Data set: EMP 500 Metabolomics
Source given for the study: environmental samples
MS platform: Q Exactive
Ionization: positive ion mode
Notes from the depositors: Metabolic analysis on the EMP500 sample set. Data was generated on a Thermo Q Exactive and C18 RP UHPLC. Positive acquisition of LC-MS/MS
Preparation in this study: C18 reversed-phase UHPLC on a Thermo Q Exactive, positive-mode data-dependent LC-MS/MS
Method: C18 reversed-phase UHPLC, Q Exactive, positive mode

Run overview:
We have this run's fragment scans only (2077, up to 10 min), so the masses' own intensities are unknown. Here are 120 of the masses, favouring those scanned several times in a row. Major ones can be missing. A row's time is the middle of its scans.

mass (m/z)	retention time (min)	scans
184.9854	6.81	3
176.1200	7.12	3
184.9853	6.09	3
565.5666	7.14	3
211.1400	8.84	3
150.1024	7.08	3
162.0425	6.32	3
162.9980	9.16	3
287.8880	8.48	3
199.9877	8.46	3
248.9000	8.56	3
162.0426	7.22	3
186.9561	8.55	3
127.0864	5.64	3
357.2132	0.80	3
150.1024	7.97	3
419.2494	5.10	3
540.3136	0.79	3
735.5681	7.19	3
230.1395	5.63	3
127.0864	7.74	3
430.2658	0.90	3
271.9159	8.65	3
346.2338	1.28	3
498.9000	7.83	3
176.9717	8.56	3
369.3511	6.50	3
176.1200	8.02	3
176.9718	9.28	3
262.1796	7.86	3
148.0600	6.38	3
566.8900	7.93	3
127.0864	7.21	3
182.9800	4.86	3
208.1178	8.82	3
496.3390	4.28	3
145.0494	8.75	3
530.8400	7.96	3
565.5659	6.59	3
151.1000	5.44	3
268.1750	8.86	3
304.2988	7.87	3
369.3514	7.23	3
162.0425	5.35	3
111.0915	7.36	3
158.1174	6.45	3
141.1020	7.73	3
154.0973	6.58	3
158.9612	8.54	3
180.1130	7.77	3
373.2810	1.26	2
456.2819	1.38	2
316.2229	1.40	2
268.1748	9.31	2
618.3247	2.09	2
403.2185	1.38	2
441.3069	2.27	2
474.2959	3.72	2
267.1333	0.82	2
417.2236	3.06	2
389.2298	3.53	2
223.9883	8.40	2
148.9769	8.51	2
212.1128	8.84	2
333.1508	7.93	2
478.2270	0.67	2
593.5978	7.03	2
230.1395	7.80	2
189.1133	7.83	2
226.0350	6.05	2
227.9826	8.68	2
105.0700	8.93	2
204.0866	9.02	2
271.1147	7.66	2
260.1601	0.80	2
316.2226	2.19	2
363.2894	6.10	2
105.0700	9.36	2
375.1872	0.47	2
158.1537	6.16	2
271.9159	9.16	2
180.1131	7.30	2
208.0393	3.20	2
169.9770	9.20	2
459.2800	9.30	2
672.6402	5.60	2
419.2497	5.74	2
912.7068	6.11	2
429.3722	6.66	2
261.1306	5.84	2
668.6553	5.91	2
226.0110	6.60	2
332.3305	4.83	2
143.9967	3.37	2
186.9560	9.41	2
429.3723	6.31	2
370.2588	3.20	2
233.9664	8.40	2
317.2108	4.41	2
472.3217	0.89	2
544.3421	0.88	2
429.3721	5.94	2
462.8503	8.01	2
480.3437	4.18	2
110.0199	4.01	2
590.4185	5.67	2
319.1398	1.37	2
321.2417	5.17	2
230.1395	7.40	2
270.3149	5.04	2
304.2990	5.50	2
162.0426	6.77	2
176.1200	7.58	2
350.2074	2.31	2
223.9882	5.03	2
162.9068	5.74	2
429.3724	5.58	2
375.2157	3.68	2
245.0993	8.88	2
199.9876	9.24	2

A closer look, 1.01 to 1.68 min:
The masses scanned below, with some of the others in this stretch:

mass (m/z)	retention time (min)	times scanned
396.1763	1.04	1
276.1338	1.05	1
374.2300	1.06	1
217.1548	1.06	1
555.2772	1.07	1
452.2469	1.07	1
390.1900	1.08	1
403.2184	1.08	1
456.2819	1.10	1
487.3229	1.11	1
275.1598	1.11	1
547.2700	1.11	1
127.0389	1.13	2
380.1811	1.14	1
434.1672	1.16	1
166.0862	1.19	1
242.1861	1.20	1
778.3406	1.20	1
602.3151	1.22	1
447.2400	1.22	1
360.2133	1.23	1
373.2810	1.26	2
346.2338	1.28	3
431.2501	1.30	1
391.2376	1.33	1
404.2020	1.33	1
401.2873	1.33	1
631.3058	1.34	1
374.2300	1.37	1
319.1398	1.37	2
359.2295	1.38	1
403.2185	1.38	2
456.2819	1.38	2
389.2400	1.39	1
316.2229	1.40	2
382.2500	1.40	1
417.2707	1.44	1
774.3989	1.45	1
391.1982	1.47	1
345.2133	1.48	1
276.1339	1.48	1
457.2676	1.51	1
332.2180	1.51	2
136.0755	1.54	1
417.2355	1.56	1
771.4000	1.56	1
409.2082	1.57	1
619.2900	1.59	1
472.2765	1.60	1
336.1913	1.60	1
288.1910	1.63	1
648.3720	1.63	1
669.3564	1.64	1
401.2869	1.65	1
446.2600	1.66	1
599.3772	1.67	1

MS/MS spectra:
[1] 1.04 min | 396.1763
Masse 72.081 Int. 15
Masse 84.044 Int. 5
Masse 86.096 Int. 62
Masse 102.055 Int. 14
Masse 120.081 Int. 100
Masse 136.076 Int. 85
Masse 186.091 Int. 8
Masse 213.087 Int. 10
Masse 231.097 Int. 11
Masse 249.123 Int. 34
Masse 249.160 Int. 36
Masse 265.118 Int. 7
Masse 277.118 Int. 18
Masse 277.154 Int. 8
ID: [M+H]+ of C18H25N3O7; a weak lead is Glu-Phe-Thr, CC(O)C(NC(=O)C(Cc1ccccc1)NC(=O)C(N)CCC(=O)O)C(=O)O or something close to it.
Candidates for C18H25N3O7 [M+H]+, with the chance of each: 0.06 Glu-Phe-Thr, CC(O)C(NC(=O)C(Cc1ccccc1)NC(=O)C(N)CCC(=O)O)C(=O)O; 0.06 Phe-Glu-Thr, CC(O)C(NC(=O)C(CCC(=O)O)NC(=O)C(N)Cc1ccccc1)C(=O)O; 0.88 not listed
Peak assignments: 277.154 C15H21N2O3+; 277.118 C14H17N2O4+; 265.118 C13H17N2O4+; 249.160 C14H21N2O2+; 249.123 C13H17N2O3+; 231.097 C9H15N2O5+; 213.087 C9H13N2O4+; 186.091 C12H12NO+; 136.076 C8H10NO+; 120.081 C8H10N+; 102.055 C4H8NO2+; 86.096 C5H12N+; 84.044 C4H6NO+; 72.081 C4H10N+

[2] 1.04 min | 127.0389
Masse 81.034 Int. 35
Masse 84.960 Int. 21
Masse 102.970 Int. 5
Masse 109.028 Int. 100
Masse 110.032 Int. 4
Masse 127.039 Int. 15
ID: The ion is C6H7O3+.
Peak assignments: 127.039 precursor; 109.028 C6H5O2+ loss of H2O; 81.034 C5H5O+ loss of CH2O2

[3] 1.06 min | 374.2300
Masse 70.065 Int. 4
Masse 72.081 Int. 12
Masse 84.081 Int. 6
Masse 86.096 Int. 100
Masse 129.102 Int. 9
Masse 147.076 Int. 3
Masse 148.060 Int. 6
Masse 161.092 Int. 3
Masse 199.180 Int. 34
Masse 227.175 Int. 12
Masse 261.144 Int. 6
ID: [M+H]+ of C17H31N3O6; a weak lead is Ile-Ile-Glu, CCC(C)C(N)C(=O)NC(C(=O)NC(CCC(=O)O)C(=O)O)C(C)CC or something close to it.
Candidates for C17H31N3O6 [M+H]+, with the chance of each: 0.16 Ile-Ile-Glu, CCC(C)C(N)C(=O)NC(C(=O)NC(CCC(=O)O)C(=O)O)C(C)CC; 0.10 Leu-Leu-Glu, CC(C)CC(N)C(=O)NC(CC(C)C)C(=O)NC(CCC(=O)O)C(=O)O; 0.07 Ile-Leu-Glu, CCC(C)C(N)C(=O)NC(CC(C)C)C(=O)NC(CCC(=O)O)C(=O)O; 0.05 Leu-Ile-Glu, CCC(C)C(NC(=O)C(N)CC(C)C)C(=O)NC(CCC(=O)O)C(=O)O; 0.62 not listed
Peak assignments: 261.144 C11H21N2O5+; 227.175 C12H23N2O2+; 199.180 C11H23N2O+; 148.060 C5H10NO4+; 129.102 C6H13N2O+; 86.096 C5H12N+; 84.081 C5H10N+; 72.081 C4H10N+; 70.065 C4H8N+

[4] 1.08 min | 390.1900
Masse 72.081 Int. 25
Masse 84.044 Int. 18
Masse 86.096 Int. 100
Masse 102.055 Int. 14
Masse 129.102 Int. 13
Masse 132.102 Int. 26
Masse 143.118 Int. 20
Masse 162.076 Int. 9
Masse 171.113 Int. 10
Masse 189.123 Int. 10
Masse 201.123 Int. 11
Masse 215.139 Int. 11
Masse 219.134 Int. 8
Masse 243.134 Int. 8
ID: Low-mass fragments fit 171.113 C8H15N2O2+, 143.118 C7H15N2O+, 132.102 C6H14NO2+, 129.102 C6H13N2O+, 102.055 C4H8NO2+, 86.096 C5H12N+, 84.044 C4H6NO+, 72.081 C4H10N+. Possible markers: 86.096 (leucine or isoleucine immonium), 84.044 (glutamate or glutamine fragment). No formula scored well. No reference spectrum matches.

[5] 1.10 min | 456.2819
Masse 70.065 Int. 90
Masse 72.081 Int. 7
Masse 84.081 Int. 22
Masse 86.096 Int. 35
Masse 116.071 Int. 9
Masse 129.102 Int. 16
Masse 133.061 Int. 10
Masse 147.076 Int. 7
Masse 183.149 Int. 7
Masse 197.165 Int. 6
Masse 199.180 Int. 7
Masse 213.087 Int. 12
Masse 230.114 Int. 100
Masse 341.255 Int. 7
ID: Likely formula C21H37N5O6 ([M+H]+, ion C21H38N5O6+). Class: Polypeptides.
Peak assignments: 341.255 C17H33N4O3+; 230.114 C9H16N3O4+; 213.087 C9H13N2O4+; 199.180 C11H23N2O+; 197.165 C11H21N2O+; 183.149 C10H19N2O+; 147.076 C5H11N2O3+; 133.061 C4H9N2O3+; 129.102 C6H13N2O+; 116.071 C5H10NO2+; 86.096 C5H12N+; 84.081 C5H10N+; 72.081 C4H10N+; 70.065 C4H8N+

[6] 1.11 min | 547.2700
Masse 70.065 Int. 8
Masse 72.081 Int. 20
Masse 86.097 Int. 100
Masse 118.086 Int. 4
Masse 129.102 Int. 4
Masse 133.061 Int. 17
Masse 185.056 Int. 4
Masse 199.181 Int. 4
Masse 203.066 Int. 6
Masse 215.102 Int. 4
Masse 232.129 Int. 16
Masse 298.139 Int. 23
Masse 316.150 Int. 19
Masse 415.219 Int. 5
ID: Low-mass fragments fit 86.097 C5H12N+, 72.081 C4H10N+, 70.065 C4H8N+. Possible markers: 86.097 (leucine or isoleucine immonium). No formula scored well. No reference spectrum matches.

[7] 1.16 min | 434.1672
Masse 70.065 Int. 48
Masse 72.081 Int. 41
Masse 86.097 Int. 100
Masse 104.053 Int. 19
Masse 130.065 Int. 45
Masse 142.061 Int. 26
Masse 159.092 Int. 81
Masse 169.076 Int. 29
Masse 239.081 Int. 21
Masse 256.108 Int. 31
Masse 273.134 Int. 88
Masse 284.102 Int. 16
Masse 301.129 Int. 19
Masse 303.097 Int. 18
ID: Low-mass fragments fit 159.092 C10H11N2+, 142.061 C5H8N3O2+, 130.065 C9H8N+, 86.097 C5H12N+, 72.081 C4H10N+, 70.065 C4H8N+. Possible markers: 159.092 (tryptophan immonium), 130.065 (indole methylene), 86.097 (leucine or isoleucine immonium). Tentative formulas, best first: C19H24N5O7+ 0.39. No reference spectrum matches.

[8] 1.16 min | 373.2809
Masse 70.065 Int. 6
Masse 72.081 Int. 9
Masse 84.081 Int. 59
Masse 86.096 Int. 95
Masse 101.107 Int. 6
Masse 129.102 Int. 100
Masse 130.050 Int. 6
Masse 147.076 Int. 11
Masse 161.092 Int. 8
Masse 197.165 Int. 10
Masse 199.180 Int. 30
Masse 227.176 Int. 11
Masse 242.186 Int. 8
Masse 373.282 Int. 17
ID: Likely formula C18H36N4O4 ([M+H]+, ion C18H37N4O4+). Class: Polypeptides.
Candidates for C18H36N4O4 [M+H]+, with the chance of each: 0.08 Lys-Leu-Leu, CC(C)CC(NC(=O)C(CC(C)C)NC(=O)C(N)CCCCN)C(=O)O; 0.04 Lys-Leu-Ile, CCC(C)C(NC(=O)C(CC(C)C)NC(=O)C(N)CCCCN)C(=O)O; 0.04 Lys-Ile-Leu, CCC(C)C(NC(=O)C(N)CCCCN)C(=O)NC(CC(C)C)C(=O)O; 0.04 Lys-Ile-Ile, CCC(C)C(NC(=O)C(NC(=O)C(N)CCCCN)C(C)CC)C(=O)O; 0.80 not listed
Peak assignments: 373.282 precursor; 242.186 C12H24N3O2+; 227.176 C12H23N2O2+; 199.180 C11H23N2O+; 197.165 C11H21N2O+; 161.092 C6H13N2O3+; 147.076 C5H11N2O3+; 130.050 C5H8NO3+; 129.102 C6H13N2O+; 101.107 C5H13N2+; 86.096 C5H12N+; 84.081 C5H10N+; 72.081 C4H10N+; 70.065 C4H8N+

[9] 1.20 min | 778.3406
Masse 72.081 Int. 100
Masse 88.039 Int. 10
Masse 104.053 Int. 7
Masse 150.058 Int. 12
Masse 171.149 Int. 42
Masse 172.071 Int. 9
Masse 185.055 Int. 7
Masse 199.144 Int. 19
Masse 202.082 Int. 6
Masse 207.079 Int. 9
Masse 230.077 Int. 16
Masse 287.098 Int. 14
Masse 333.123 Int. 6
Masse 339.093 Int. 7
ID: Low-mass fragments fit 172.071 C6H10N3O3+, 171.149 C9H19N2O+, 88.039 C3H6NO2+, 72.081 C4H10N+. No formula scored well. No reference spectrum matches.

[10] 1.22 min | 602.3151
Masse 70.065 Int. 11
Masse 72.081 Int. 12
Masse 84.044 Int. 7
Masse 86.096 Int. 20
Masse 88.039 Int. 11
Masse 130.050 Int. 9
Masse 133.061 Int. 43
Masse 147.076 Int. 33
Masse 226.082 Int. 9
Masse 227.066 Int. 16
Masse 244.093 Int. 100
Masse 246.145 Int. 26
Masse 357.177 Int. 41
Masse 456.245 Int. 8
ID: Low-mass fragments fit 147.076 C5H11N2O3+, 130.050 C5H8NO3+, 88.039 C3H6NO2+, 86.096 C5H12N+, 84.044 C4H6NO+, 72.081 C4H10N+, 70.065 C4H8N+. No formula scored well. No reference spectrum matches.

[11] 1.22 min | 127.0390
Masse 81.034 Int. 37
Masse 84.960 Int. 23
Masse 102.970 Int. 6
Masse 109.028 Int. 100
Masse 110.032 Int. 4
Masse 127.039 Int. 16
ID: The ion is C6H7O3+.
Peak assignments: 127.039 precursor; 109.028 C6H5O2+ loss of H2O; 81.034 C5H5O+ loss of CH2O2

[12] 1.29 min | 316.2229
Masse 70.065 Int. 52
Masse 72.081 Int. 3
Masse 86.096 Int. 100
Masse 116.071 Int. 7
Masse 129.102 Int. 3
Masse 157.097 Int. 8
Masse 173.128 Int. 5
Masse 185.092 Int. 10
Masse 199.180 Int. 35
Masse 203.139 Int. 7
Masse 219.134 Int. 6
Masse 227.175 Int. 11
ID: Likely formula C15H29N3O4 ([M+H]+, ion C15H30N3O4+).
Peak assignments: 227.175 C12H23N2O2+ loss of C3H7NO2; 219.134 C9H19N2O4+ loss of C6H11N; 203.139 C9H19N2O3+; 199.180 C11H23N2O+; 185.092 C8H13N2O3+; 173.128 C8H17N2O2+; 157.097 C7H13N2O2+; 116.071 C5H10NO2+; 86.096 C5H12N+; 70.065 C4H8N+

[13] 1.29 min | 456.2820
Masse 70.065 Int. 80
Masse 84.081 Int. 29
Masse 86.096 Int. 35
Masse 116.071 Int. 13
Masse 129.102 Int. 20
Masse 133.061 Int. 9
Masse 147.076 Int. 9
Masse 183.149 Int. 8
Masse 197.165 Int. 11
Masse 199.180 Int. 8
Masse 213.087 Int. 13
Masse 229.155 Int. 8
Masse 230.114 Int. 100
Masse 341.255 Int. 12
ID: Likely formula C21H37N5O6 ([M+H]+, ion C21H38N5O6+). Class: Polypeptides.
Peak assignments: 341.255 C17H33N4O3+; 230.114 C9H16N3O4+; 229.155 C11H21N2O3+; 213.087 C9H13N2O4+; 199.180 C11H23N2O+; 197.165 C11H21N2O+; 183.149 C10H19N2O+; 147.076 C5H11N2O3+; 133.061 C4H9N2O3+; 129.102 C6H13N2O+; 116.071 C5H10NO2+; 86.096 C5H12N+; 84.081 C5H10N+; 70.065 C4H8N+

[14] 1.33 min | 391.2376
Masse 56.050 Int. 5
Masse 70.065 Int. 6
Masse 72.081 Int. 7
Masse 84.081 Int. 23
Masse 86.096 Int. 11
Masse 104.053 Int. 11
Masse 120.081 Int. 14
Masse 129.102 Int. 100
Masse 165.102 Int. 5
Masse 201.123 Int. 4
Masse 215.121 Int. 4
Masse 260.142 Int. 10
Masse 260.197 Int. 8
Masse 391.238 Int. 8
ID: [M+H]+ of C17H34N4O4S; a weak lead is Leu-Lys-Met, CSCCC(NC(=O)C(CCCCN)NC(=O)C(N)CC(C)C)C(=O)O or something close to it. Class: Polypeptides.
Peak assignments: 391.238 precursor; 260.197 C12H26N3O3+; 260.142 C11H22N3O2S+; 201.123 C9H17N2O3+; 165.102 C9H13N2O+; 129.102 C6H13N2O+; 120.081 C8H10N+; 104.053 C4H10NS+; 86.096 C5H12N+; 84.081 C5H10N+; 72.081 C4H10N+; 70.065 C4H8N+; 56.050 C3H6N+

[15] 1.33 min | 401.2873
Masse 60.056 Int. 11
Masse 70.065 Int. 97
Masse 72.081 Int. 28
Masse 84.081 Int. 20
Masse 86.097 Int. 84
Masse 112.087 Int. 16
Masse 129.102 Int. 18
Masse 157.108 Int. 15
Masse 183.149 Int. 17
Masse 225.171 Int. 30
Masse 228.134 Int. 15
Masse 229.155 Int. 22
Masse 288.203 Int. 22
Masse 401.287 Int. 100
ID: Likely formula C18H36N6O4 ([M+H]+, ion C18H37N6O4+). Class: Polypeptides.
Candidates for C18H36N6O4 [M+H]+, with the chance of each: 0.08 Arg-Ile-Ile, CCC(C)C(NC(=O)C(NC(=O)C(N)CCCN=C(N)N)C(C)CC)C(=O)O; 0.04 Arg-Ile-Leu, CCC(C)C(NC(=O)C(N)CCCN=C(N)N)C(=O)NC(CC(C)C)C(=O)O; 0.04 Arg-Leu-Ile, CCC(C)C(NC(=O)C(CC(C)C)NC(=O)C(N)CCCN=C(N)N)C(=O)O; 0.84 not listed
Peak assignments: 401.287 precursor; 288.203 C12H26N5O3+; 229.155 C11H21N2O3+; 228.134 C10H18N3O3+; 225.171 C11H21N4O+; 183.149 C10H19N2O+; 157.108 C6H13N4O+; 129.102 C6H13N2O+; 112.087 C5H10N3+; 86.097 C5H12N+; 84.081 C5H10N+; 72.081 C4H10N+; 70.065 C4H8N+

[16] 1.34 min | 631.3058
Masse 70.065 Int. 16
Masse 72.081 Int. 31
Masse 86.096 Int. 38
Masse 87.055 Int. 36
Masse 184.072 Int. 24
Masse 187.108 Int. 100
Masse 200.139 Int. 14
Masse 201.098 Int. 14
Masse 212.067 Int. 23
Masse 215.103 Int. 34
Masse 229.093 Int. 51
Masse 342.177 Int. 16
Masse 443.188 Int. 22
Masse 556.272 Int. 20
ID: Low-mass fragments fit 87.055 C3H7N2O+, 86.096 C5H12N+, 72.081 C4H10N+, 70.065 C4H8N+. Possible markers: 70.065 (proline immonium). No formula scored well. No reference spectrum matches.

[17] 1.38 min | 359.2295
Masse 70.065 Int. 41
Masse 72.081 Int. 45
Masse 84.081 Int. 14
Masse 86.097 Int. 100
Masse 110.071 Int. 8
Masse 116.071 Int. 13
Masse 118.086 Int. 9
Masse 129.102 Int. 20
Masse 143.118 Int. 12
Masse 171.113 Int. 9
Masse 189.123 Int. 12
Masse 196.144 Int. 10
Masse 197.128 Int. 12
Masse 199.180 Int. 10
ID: [M+H]+ of C16H30N4O5; a weak lead is Gln-Val-Leu, CC(C)CC(NC(=O)C(NC(=O)C(N)CCC(N)=O)C(C)C)C(=O)O or something close to it.
Candidates for C16H30N4O5 [M+H]+, with the chance of each: 0.17 Gln-Val-Leu, CC(C)CC(NC(=O)C(NC(=O)C(N)CCC(N)=O)C(C)C)C(=O)O; 0.10 Gln-Val-Ile, CCC(C)C(NC(=O)C(NC(=O)C(N)CCC(N)=O)C(C)C)C(=O)O; 0.05 Gln-Leu-Val, CC(C)CC(NC(=O)C(N)CCC(N)=O)C(=O)NC(C(=O)O)C(C)C; 0.68 not listed
Peak assignments: 199.180 C11H23N2O+; 197.128 C10H17N2O2+; 196.144 C10H18N3O+; 189.123 C8H17N2O3+; 171.113 C8H15N2O2+; 143.118 C7H15N2O+; 129.102 C6H13N2O+; 118.086 C5H12NO2+; 116.071 C5H10NO2+; 110.071 C5H8N3+; 86.097 C5H12N+; 84.081 C5H10N+; 72.081 C4H10N+; 70.065 C4H8N+

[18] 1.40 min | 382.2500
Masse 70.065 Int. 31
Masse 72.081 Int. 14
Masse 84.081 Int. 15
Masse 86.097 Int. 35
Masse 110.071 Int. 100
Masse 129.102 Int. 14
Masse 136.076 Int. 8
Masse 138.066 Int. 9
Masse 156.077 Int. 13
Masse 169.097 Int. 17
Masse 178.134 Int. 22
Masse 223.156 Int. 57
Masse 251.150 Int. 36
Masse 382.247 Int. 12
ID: Low-mass fragments fit 169.097 C8H13N2O2+, 156.077 C6H10N3O2+, 138.066 C6H8N3O+, 136.076 C8H10NO+, 129.102 C6H13N2O+, 110.071 C5H8N3+, 86.097 C5H12N+, 84.081 C5H10N+, 72.081 C4H10N+, 70.065 C4H8N+. Possible markers: 110.071 (histidine immonium), 86.097 (leucine or isoleucine immonium), 84.081 (lysine or pipecolate immonium). No formula scored well. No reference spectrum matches.

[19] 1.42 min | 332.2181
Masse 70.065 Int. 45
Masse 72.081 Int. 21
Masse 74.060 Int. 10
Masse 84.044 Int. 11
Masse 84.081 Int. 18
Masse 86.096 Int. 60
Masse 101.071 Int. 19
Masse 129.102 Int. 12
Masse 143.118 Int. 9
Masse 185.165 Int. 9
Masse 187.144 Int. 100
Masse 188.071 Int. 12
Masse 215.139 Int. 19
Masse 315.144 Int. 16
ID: Likely formula C15H29N3O5 ([M+H]+, ion C15H30N3O5+).
Peak assignments: 215.139 C10H19N2O3+; 187.144 C9H19N2O2+; 185.165 C10H21N2O+; 143.118 C7H15N2O+; 129.102 C6H13N2O+; 101.071 C4H9N2O+; 86.096 C5H12N+; 84.081 C5H10N+; 84.044 C4H6NO+; 74.060 C3H8NO+; 72.081 C4H10N+; 70.065 C4H8N+

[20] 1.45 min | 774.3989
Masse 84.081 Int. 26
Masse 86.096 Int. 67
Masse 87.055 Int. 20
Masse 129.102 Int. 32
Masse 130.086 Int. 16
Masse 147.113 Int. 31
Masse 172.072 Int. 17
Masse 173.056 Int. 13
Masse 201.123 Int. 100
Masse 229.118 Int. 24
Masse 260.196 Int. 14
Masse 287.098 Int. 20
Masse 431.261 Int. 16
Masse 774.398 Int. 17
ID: Low-mass fragments fit 173.056 C6H9N2O4+, 172.072 C6H10N3O3+, 147.113 C6H15N2O2+, 130.086 C6H12NO2+, 129.102 C6H13N2O+, 87.055 C3H7N2O+, 86.096 C5H12N+, 84.081 C5H10N+. Possible markers: 86.096 (leucine or isoleucine immonium), 84.081 (lysine or pipecolate immonium). No formula scored well. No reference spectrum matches.

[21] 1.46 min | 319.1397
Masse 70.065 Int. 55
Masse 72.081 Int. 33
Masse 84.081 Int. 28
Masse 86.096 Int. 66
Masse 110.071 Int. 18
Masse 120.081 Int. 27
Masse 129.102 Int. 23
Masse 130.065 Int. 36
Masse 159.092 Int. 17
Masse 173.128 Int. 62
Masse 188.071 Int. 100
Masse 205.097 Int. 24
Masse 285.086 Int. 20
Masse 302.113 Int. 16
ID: Likely Asn-Trp, NC(=O)CC(N)C(=O)NC(Cc1c[nH]c2ccccc12)C(=O)O or a close isomer (C15H18N4O4, [M+H]+). Class: Carboxylic acids and derivatives.
Peak assignments: 302.113 C15H16N3O4+ loss of NH3; 205.097 C11H13N2O2+; 188.071 C11H10NO2+; 159.092 C10H11N2+; 130.065 C9H8N+; 129.102 C6H13N2O+; 120.081 C8H10N+; 110.071 C5H8N3+; 86.096 C5H12N+; 84.081 C5H10N+; 72.081 C4H10N+; 70.065 C4H8N+

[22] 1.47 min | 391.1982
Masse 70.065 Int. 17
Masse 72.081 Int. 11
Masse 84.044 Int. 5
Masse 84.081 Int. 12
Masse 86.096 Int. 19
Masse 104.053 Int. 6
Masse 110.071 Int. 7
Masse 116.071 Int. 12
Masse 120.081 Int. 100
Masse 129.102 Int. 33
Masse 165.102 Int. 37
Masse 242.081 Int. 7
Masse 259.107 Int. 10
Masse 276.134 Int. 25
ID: [M+H]+ of C19H26N4O5; a weak lead is Phe-Gln-Pro, NC(=O)CCC(NC(=O)C(N)Cc1ccccc1)C(=O)N1CCCC1C(=O)O or something close to it. Class: Carboxylic acids and derivatives.
Peak assignments: 276.134 C14H18N3O3+; 259.107 C14H15N2O3+; 242.081 C14H12NO3+; 165.102 C9H13N2O+; 129.102 C6H13N2O+; 120.081 C8H10N+; 116.071 C5H10NO2+; 110.071 C5H8N3+; 86.096 C5H12N+; 84.081 C5H10N+; 84.044 C4H6NO+; 72.081 C4H10N+; 70.065 C4H8N+

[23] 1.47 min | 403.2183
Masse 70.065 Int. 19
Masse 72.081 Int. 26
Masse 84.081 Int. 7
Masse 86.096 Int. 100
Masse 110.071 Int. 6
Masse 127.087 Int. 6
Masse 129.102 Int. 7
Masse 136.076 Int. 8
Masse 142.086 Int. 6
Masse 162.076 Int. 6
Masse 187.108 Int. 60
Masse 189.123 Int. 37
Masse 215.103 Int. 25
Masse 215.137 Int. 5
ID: Likely formula C17H30N4O7 ([M+H]+, ion C17H31N4O7+). Class: Polypeptides.
Peak assignments: 215.103 C9H15N2O4+; 189.123 C8H17N2O3+; 187.108 C8H15N2O3+; 162.076 C6H12NO4+; 142.086 C7H12NO2+; 136.076 C8H10NO+; 129.102 C6H13N2O+; 127.087 C6H11N2O+; 110.071 C5H8N3+; 86.096 C5H12N+; 84.081 C5H10N+; 72.081 C4H10N+; 70.065 C4H8N+

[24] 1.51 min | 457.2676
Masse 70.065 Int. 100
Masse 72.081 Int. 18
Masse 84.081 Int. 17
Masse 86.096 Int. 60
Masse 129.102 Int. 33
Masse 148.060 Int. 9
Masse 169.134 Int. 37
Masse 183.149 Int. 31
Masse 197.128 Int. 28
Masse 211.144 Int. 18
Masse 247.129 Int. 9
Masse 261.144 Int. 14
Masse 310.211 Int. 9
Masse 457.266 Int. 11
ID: Likely formula C21H36N4O7 ([M+H]+, ion C21H37N4O7+).
Candidates for C21H36N4O7 [M+H]+, with the chance of each: 0.09 CCC(C)C(NC(=O)C(NC(=O)C1CCCN1)C(C)C)C(=O)NC(CCC(=O)O)C(=O)O (in silico); 0.04 CC(C)CC(NC(=O)C(NC(=O)C1CCCN1)C(C)C)C(=O)NC(CCC(=O)O)C(=O)O (in silico); 0.87 not listed
Peak assignments: 457.266 precursor; 310.211 C16H28N3O3+; 261.144 C11H21N2O5+; 247.129 C10H19N2O5+; 211.144 C11H19N2O2+; 197.128 C10H17N2O2+; 183.149 C10H19N2O+; 169.134 C9H17N2O+; 148.060 C5H10NO4+; 129.102 C6H13N2O+; 86.096 C5H12N+; 84.081 C5H10N+; 72.081 C4H10N+; 70.065 C4H8N+

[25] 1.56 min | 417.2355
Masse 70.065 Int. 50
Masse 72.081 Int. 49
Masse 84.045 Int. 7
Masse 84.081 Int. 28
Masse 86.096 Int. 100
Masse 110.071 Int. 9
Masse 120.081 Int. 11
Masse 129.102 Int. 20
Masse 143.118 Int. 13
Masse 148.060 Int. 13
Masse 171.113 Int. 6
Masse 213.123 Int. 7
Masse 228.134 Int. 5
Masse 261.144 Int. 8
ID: Ion formula probably C18H33N4O7+.
Peak assignments: 261.144 C11H21N2O5+; 228.134 C10H18N3O3+; 213.123 C10H17N2O3+; 171.113 C8H15N2O2+; 148.060 C5H10NO4+; 143.118 C7H15N2O+; 129.102 C6H13N2O+; 120.081 C8H10N+; 110.071 C5H8N3+; 86.096 C5H12N+; 84.081 C5H10N+; 84.045 C4H6NO+; 72.081 C4H10N+; 70.065 C4H8N+

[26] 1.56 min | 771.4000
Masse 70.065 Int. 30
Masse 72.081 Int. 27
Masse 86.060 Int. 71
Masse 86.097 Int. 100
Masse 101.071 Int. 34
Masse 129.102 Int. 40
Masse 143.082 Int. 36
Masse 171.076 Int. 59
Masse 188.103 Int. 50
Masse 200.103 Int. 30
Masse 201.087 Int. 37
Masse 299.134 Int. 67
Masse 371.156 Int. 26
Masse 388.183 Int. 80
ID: Low-mass fragments fit 171.076 C7H11N2O3+, 143.082 C6H11N2O2+, 129.102 C6H13N2O+, 101.071 C4H9N2O+, 86.097 C5H12N+, 86.060 C4H8NO+, 72.081 C4H10N+, 70.065 C4H8N+. Possible markers: 86.097 (leucine or isoleucine immonium), 70.065 (proline immonium). No formula scored well. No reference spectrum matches.

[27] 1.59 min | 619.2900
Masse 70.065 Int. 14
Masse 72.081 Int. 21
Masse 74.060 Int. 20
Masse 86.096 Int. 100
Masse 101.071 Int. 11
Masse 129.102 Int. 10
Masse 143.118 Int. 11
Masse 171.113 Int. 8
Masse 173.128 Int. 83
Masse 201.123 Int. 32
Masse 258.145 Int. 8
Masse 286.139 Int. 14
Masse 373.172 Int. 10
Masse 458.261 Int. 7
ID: Low-mass fragments fit 173.128 C8H17N2O2+, 171.113 C8H15N2O2+, 143.118 C7H15N2O+, 129.102 C6H13N2O+, 101.071 C4H9N2O+, 86.096 C5H12N+, 74.060 C3H8NO+, 72.081 C4H10N+, 70.065 C4H8N+. Possible markers: 86.096 (leucine or isoleucine immonium). No formula scored well. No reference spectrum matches.

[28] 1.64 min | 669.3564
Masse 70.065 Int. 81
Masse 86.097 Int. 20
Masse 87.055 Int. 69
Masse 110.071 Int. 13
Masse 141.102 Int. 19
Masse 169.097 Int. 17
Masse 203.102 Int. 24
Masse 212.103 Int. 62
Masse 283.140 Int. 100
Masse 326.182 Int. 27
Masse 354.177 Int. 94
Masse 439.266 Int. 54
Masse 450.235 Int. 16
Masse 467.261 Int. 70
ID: Low-mass fragments fit 169.097 C8H13N2O2+, 141.102 C7H13N2O+, 110.071 C5H8N3+, 87.055 C3H7N2O+, 86.097 C5H12N+, 70.065 C4H8N+. Possible markers: 86.097 (leucine or isoleucine immonium), 70.065 (proline immonium). No formula scored well. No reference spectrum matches.

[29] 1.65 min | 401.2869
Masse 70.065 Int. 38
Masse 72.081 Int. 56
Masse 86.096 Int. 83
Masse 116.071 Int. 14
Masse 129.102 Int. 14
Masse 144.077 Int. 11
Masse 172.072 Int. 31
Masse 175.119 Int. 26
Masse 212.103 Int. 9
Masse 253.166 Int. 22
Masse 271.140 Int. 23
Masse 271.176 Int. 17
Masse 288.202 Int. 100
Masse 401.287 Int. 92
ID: [M+H]+ of C18H36N6O4; a weak lead is Ile-Arg-Leu, CCC(C)C(N)C(=O)NC(CCCN=C(N)N)C(=O)NC(CC(C)C)C(=O)O or something close to it. Class: Polypeptides.
Peak assignments: 401.287 precursor; 288.202 C12H26N5O3+; 271.176 C12H23N4O3+; 271.140 C11H19N4O4+; 253.166 C12H21N4O2+; 212.103 C9H14N3O3+; 175.119 C6H15N4O2+; 172.072 C6H10N3O3+; 144.077 C5H10N3O2+; 129.102 C6H13N2O+; 116.071 C5H10NO2+; 86.096 C5H12N+; 72.081 C4H10N+; 70.065 C4H8N+

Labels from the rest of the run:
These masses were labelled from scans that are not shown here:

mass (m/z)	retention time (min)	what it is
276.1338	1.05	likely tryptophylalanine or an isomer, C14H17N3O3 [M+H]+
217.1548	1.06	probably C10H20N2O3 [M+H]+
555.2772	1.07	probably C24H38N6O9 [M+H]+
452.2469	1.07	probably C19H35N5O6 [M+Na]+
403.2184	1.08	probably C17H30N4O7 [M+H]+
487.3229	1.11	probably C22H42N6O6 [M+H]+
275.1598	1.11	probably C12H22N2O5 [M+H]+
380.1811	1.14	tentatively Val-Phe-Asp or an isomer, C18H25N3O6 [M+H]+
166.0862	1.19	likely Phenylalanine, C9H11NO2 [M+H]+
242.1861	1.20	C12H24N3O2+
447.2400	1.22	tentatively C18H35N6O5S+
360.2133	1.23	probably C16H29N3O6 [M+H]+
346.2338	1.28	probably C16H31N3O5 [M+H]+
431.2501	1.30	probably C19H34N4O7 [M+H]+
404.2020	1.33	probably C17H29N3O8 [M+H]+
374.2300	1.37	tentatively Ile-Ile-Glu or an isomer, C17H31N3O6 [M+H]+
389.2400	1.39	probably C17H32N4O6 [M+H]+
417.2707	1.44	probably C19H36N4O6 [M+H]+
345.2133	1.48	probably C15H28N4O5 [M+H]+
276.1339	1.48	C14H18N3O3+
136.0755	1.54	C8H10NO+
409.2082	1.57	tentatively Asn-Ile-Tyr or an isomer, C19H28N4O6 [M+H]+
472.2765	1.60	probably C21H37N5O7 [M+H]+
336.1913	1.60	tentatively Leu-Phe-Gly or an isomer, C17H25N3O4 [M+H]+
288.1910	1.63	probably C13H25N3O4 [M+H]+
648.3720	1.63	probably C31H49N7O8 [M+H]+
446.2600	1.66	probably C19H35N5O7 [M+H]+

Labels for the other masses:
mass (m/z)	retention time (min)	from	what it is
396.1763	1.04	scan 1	tentatively Glu-Phe-Thr or an isomer, C18H25N3O7 [M+H]+
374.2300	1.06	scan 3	tentatively Ile-Ile-Glu or an isomer, C17H31N3O6 [M+H]+
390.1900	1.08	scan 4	unassigned
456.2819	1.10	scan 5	probably C21H37N5O6 [M+H]+
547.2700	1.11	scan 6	unassigned
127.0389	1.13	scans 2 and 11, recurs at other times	C6H7O3+ (perhaps background, or a peak's tail)
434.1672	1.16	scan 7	unassigned
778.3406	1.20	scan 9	unassigned
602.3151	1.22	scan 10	unassigned
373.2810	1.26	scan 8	probably C18H36N4O4 [M+H]+
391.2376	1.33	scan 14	tentatively Leu-Lys-Met or an isomer, C17H34N4O4S [M+H]+
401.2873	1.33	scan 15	probably C18H36N6O4 [M+H]+
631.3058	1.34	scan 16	unassigned
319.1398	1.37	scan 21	likely Asn-Trp or an isomer, C15H18N4O4 [M+H]+
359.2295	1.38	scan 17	tentatively Gln-Val-Leu or an isomer, C16H30N4O5 [M+H]+
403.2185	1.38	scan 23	probably C17H30N4O7 [M+H]+
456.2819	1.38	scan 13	probably C21H37N5O6 [M+H]+
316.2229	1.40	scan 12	probably C15H29N3O4 [M+H]+
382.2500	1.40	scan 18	unassigned
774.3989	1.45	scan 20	unassigned
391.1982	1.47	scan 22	tentatively Phe-Gln-Pro or an isomer, C19H26N4O5 [M+H]+
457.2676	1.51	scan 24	probably C21H36N4O7 [M+H]+
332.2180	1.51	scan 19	probably C15H29N3O5 [M+H]+
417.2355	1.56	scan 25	tentatively C18H33N4O7+
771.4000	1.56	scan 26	unassigned
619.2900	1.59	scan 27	unassigned
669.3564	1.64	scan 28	unassigned
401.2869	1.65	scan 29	tentatively Ile-Arg-Leu or an isomer, C18H36N6O4 [M+H]+
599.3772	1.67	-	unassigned